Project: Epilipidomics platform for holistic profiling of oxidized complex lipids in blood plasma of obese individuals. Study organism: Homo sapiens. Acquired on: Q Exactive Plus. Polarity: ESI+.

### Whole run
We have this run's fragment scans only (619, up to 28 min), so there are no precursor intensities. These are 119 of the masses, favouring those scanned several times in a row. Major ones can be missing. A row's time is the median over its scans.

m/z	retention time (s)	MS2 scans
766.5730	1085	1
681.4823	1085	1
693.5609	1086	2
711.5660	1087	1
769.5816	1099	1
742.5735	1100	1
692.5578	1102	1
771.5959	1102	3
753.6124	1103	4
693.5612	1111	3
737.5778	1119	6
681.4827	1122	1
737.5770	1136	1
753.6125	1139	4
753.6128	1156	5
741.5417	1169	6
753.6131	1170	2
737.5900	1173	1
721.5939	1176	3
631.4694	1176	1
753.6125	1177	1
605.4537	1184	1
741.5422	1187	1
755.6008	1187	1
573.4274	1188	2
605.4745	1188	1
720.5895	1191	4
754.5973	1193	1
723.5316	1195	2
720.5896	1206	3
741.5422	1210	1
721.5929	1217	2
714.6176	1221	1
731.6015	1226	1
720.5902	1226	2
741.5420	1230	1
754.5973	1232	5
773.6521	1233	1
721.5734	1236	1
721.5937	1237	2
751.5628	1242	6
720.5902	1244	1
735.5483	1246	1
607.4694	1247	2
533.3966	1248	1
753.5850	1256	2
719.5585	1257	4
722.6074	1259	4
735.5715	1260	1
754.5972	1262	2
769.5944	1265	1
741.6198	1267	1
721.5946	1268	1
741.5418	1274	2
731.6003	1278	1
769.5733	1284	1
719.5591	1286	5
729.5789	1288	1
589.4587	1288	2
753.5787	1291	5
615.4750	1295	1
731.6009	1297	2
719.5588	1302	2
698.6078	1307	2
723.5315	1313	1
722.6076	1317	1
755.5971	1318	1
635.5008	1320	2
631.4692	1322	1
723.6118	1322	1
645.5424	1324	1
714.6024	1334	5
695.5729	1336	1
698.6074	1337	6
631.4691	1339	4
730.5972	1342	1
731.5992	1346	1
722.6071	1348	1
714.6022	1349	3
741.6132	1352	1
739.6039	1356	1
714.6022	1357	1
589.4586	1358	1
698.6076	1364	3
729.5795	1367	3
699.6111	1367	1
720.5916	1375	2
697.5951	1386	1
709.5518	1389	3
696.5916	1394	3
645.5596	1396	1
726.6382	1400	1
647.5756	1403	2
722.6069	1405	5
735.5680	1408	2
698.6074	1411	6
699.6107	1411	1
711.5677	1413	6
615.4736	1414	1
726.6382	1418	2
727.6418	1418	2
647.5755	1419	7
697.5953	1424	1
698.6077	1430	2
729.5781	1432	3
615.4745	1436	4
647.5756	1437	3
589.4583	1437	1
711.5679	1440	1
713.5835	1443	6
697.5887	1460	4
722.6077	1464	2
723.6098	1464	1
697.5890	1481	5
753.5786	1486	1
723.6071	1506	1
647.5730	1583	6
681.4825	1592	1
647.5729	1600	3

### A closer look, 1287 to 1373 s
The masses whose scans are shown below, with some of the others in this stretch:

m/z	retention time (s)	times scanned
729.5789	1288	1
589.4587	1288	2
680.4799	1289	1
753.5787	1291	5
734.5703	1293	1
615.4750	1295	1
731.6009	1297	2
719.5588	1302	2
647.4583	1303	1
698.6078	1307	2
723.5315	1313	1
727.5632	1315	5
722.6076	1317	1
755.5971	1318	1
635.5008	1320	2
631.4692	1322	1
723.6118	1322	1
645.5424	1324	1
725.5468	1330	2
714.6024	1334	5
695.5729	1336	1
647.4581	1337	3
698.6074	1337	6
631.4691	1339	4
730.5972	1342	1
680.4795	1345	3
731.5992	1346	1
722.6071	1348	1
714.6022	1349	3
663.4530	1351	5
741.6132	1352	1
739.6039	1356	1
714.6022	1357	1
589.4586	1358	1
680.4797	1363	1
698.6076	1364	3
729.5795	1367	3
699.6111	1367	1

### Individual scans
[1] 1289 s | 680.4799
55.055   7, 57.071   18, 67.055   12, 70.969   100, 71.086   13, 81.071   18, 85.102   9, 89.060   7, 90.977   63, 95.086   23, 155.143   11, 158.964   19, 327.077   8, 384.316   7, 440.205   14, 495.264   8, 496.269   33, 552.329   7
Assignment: Composition C42H67NO4P+; not identified further. Another ion of the same compound would help confirm this. Confidence 0.94.
Fragment ions:
  95.086 C7H11+
  85.102 C6H13+
  81.071 C6H9+
  71.086 C5H11+
  67.055 C5H7+
  57.071 C4H9+
  55.055 C4H7+

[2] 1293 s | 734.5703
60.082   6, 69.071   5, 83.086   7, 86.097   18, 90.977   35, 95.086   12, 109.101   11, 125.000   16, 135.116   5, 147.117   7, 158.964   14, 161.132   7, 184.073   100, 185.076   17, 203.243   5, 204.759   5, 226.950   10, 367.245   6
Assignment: PC 32:0, C40H80NO8P, [M+H]+; phosphatidylcholine by its class-specific fragments.
Fragment ions:
  184.073 C5H15NO4P+
  125.000 C2H6O4P+
  109.101 C8H13+
  95.086 C7H11+
  86.097 C5H12N+
  83.086 C6H11+
  69.071 C5H9+
  60.082 C3H10N+

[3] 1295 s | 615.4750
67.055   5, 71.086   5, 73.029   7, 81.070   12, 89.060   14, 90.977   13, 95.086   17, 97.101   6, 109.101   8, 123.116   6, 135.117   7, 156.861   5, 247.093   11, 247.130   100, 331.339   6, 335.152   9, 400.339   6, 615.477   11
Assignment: Low-mass fragments fit 109.101 C8H13+, 97.101 C7H13+, 95.086 C7H11+, 89.060 C4H9O2+, 81.070 C6H9+, 73.029 C3H5O2+, 71.086 C5H11+, 67.055 C5H7+.

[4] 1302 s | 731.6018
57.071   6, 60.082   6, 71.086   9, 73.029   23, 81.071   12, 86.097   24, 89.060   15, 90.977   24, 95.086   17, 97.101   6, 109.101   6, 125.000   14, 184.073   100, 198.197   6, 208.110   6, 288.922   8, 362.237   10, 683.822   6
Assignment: Low-mass fragments fit 109.101 C8H13+, 97.101 C7H13+, 95.086 C7H11+, 89.060 C4H9O2+, 86.097 C5H12N+, 81.071 C6H9+, 73.029 C3H5O2+, 71.086 C5H11+.

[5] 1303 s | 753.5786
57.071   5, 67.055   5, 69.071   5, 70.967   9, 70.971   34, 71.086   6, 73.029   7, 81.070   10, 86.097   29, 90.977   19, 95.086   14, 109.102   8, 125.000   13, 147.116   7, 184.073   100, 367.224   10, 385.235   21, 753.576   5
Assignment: Low-mass fragments fit 109.102 C8H13+, 95.086 C7H11+, 86.097 C5H12N+, 81.070 C6H9+, 73.029 C3H5O2+, 71.086 C5H11+, 69.071 C5H9+, 67.055 C5H7+.

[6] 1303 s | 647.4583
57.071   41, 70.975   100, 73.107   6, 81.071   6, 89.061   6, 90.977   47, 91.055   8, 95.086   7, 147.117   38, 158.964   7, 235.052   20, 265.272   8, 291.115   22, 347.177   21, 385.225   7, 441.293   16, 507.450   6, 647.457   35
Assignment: Tentative composition C42H64O3P+. The call may need more than this one scan.

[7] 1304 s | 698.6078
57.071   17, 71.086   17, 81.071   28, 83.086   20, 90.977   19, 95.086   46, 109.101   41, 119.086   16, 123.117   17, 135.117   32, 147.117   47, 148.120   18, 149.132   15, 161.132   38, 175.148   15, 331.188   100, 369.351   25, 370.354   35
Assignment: Low-mass fragments fit 119.086 C9H11+, 109.101 C8H13+, 95.086 C7H11+, 81.071 C6H9+, 71.086 C5H11+.

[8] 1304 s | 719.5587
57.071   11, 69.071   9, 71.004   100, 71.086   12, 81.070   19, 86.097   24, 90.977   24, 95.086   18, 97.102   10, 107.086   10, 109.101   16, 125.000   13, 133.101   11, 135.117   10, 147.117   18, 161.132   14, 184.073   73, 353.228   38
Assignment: Low-mass fragments fit 109.101 C8H13+, 107.086 C8H11+, 97.102 C7H13+, 95.086 C7H11+, 86.097 C5H12N+, 81.070 C6H9+.

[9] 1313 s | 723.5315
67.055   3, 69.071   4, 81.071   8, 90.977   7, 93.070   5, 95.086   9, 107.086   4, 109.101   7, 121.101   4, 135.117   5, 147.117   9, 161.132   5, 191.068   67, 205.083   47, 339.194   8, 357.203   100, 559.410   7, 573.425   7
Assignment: Low-mass fragments fit 109.101 C8H13+, 95.086 C7H11+, 81.071 C6H9+.

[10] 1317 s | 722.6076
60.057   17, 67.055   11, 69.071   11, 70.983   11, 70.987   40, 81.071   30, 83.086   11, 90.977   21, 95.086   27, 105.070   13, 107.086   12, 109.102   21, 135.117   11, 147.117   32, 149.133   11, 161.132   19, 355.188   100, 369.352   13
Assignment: Low-mass fragments fit 109.102 C8H13+, 107.086 C8H11+, 105.070 C8H9+, 95.086 C7H11+, 83.086 C6H11+, 81.071 C6H9+.

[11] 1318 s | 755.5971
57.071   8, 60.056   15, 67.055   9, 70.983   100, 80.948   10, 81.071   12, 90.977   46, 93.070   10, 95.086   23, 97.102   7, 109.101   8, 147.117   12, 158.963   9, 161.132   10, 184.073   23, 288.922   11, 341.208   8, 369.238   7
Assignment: Low-mass fragments fit 109.101 C8H13+, 97.102 C7H13+, 95.086 C7H11+, 93.070 C7H9+, 67.055 C5H7+.

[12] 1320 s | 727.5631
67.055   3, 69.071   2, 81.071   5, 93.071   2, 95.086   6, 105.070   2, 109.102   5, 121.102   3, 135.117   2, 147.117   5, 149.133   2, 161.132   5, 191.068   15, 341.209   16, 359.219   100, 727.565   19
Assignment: Tentative composition C47H76NaO4+.

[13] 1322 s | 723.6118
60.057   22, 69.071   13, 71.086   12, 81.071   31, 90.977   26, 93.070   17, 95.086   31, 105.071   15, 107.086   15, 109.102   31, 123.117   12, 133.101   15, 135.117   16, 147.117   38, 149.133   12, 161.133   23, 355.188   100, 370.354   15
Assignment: Low-mass fragments fit 109.102 C8H13+, 107.086 C8H11+, 105.071 C8H9+, 95.086 C7H11+, 93.070 C7H9+, 81.071 C6H9+.

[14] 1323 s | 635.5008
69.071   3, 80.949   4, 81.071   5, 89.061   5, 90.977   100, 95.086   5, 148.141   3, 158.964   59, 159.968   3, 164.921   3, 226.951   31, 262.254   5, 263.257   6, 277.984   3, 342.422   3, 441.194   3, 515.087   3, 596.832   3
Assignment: Likely inorganic or metal-containing ion. Confidence 0.80.

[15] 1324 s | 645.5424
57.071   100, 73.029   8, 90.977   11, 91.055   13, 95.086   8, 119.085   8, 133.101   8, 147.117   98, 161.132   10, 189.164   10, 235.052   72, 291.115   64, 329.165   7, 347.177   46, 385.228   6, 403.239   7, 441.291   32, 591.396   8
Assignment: Low-mass fragments fit 95.086 C7H11+, 91.055 C7H7+, 73.029 C3H5O2+.

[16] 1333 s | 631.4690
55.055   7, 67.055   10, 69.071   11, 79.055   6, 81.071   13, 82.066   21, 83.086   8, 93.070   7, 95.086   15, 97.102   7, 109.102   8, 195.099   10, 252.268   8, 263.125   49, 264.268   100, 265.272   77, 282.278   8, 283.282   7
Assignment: Low-mass fragments fit 109.102 C8H13+, 97.102 C7H13+, 95.086 C7H11+, 93.070 C7H9+, 83.086 C6H11+, 82.066 C5H8N+, 81.071 C6H9+, 79.055 C6H7+.

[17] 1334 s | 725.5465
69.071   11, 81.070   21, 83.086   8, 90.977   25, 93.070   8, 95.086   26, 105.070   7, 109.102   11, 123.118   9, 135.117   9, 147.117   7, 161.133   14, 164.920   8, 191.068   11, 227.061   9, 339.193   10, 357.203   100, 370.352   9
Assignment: Tentative formulas, best first: C44H73N2O6+ 0.08. Low-mass fragments fit 109.102 C8H13+, 105.070 C8H9+, 95.086 C7H11+, 93.070 C7H9+, 83.086 C6H11+, 81.070 C6H9+.

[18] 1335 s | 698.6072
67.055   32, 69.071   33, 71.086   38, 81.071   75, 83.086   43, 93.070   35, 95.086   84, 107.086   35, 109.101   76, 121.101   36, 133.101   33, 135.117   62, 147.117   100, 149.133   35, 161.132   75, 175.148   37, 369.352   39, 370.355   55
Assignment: Likely formula C45H76O4 ([M+NH4]+, ion C45H80NO4+). Confidence 0.78. Class: Steroids and steroid derivatives.
Fragment ions:
  175.148 C13H19+
  109.101 C8H13+
  107.086 C8H11+
  95.086 C7H11+
  93.070 C7H9+
  83.086 C6H11+
  81.071 C6H9+
  71.086 C5H11+
  69.071 C5H9+
  67.055 C5H7+

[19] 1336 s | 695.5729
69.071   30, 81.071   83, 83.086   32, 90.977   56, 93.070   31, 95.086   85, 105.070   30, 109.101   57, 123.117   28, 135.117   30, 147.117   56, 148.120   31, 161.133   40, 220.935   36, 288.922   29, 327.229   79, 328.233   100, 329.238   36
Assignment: Low-mass fragments fit 109.101 C8H13+, 105.070 C8H9+, 95.086 C7H11+, 93.070 C7H9+, 83.086 C6H11+, 81.071 C6H9+, 69.071 C5H9+.

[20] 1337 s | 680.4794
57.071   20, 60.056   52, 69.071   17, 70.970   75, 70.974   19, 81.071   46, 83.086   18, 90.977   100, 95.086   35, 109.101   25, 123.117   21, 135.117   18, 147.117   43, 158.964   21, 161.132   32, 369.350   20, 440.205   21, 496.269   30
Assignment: Tentative composition C42H67NO4P+. Another ion of the same compound would help confirm this. Confidence 0.86.
Fragment ions:
  109.101 C8H13+
  95.086 C7H11+
  83.086 C6H11+
  81.071 C6H9+
  69.071 C5H9+
  57.071 C4H9+

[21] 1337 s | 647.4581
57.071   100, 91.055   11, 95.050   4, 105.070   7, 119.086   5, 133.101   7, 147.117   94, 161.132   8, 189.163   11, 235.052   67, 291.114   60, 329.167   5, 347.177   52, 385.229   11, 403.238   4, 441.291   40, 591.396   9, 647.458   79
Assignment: Likely formula C42H63O3P ([M+H]+, ion C42H64O3P+).

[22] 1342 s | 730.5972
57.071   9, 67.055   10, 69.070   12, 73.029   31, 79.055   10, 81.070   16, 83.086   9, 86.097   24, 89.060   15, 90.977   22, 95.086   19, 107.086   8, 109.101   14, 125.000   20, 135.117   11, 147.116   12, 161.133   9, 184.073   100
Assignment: Low-mass fragments fit 109.101 C8H13+, 107.086 C8H11+, 95.086 C7H11+, 89.060 C4H9O2+, 86.097 C5H12N+, 83.086 C6H11+, 81.070 C6H9+, 79.055 C6H7+, 73.029 C3H5O2+, 69.070 C5H9+.

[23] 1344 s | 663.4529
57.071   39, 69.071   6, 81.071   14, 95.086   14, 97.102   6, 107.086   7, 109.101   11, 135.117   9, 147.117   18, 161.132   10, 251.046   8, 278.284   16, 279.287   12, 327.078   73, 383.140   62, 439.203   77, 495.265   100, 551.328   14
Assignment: Likely formula C42H63O4P ([M+H]+, ion C42H64O4P+).

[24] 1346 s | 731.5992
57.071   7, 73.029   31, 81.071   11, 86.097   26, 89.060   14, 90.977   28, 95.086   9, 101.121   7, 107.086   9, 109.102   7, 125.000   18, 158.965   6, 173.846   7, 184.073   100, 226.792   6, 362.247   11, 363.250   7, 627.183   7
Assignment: Low-mass fragments fit 109.102 C8H13+, 107.086 C8H11+, 95.086 C7H11+, 89.060 C4H9O2+, 86.097 C5H12N+, 81.071 C6H9+.

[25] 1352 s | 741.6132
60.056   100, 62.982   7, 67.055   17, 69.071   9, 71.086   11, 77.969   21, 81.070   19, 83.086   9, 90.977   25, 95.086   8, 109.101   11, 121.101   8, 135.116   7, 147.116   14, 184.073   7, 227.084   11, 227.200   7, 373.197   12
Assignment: Low-mass fragments fit 95.086 C7H11+, 83.086 C6H11+, 81.070 C6H9+, 71.086 C5H11+, 69.071 C5H9+, 67.055 C5H7+.

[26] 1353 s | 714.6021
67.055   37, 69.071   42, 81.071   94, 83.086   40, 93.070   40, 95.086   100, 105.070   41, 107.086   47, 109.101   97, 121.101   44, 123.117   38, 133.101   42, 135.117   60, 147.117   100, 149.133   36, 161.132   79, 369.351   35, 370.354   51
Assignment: Low-mass fragments fit 109.101 C8H13+, 107.086 C8H11+, 105.070 C8H9+, 95.086 C7H11+, 93.070 C7H9+, 83.086 C6H11+, 81.071 C6H9+, 69.071 C5H9+.

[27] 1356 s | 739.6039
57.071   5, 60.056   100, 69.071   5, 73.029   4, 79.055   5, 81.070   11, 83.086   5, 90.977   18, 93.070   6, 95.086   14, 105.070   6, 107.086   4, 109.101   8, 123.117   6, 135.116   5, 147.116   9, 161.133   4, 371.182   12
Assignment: Low-mass fragments fit 109.101 C8H13+, 105.070 C8H9+, 95.086 C7H11+, 93.070 C7H9+, 83.086 C6H11+, 81.070 C6H9+, 79.055 C6H7+, 69.071 C5H9+.

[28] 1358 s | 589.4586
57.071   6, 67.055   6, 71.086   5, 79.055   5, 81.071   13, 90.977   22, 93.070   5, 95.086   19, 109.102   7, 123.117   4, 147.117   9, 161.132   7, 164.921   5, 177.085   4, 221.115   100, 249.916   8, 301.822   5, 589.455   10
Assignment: Low-mass fragments fit 109.102 C8H13+, 95.086 C7H11+, 81.071 C6H9+.

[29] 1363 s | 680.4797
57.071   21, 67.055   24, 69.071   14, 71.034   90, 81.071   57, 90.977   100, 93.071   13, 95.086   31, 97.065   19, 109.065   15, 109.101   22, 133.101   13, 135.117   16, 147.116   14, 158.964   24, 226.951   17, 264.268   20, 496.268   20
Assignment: Tentative composition C42H67NO4P+. Another ion of the same compound would help confirm this.

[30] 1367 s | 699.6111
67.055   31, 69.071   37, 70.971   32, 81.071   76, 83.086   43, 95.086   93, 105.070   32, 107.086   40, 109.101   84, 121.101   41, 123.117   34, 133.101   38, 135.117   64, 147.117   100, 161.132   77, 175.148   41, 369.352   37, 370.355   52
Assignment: A weak lead: CE 18:2;O2, C45H76O4, [M+NH4]+. The selected precursor is its M+1 isotope peak. Confidence 0.64.

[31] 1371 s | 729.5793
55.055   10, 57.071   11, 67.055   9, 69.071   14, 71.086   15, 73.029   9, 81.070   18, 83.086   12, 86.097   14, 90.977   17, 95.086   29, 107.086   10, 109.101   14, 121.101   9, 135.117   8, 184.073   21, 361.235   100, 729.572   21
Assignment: Low-mass fragments fit 109.101 C8H13+, 107.086 C8H11+, 95.086 C7H11+, 86.097 C5H12N+, 83.086 C6H11+, 81.070 C6H9+, 69.071 C5H9+.

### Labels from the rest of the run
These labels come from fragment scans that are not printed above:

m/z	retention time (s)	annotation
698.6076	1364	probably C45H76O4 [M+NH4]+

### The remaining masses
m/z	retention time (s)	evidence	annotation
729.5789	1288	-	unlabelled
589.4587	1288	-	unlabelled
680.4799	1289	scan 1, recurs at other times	probably C42H67NO4P+ (perhaps background, or a peak's tail)
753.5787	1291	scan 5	unlabelled
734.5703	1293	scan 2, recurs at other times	PC 32:0, C40H80NO8P [M+H]+ (perhaps background, or a peak's tail)
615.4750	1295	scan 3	unlabelled
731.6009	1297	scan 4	unlabelled
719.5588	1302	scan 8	unlabelled
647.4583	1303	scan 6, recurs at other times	tentatively C42H64O3P+ (perhaps background, or a peak's tail)
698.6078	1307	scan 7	unlabelled
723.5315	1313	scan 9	unlabelled
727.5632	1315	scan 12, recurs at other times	tentatively C47H76NaO4+ (perhaps background, or a peak's tail)
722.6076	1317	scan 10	unlabelled
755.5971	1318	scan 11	unlabelled
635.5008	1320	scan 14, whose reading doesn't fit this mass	unlabelled
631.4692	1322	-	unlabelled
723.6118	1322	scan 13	unlabelled
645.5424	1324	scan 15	unlabelled
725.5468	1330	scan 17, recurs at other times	unlabelled (perhaps background, or a peak's tail)
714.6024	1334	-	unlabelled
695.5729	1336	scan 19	unlabelled
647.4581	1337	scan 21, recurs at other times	probably C42H63O3P [M+H]+ (perhaps background, or a peak's tail)
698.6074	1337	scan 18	probably C45H76O4 [M+NH4]+
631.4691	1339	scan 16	unlabelled
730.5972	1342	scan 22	unlabelled
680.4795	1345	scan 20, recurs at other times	tentatively C42H67NO4P+ (perhaps background, or a peak's tail)
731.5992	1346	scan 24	unlabelled
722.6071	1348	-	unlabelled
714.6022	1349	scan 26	unlabelled
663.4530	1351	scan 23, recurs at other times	probably C42H63O4P [M+H]+ (perhaps background, or a peak's tail)
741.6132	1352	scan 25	unlabelled
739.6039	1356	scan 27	unlabelled
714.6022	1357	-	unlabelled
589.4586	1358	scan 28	unlabelled
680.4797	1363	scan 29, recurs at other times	tentatively C42H67NO4P+ (perhaps background, or a peak's tail)
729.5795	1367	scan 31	unlabelled
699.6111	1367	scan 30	perhaps an isotope peak of C45H80NO4+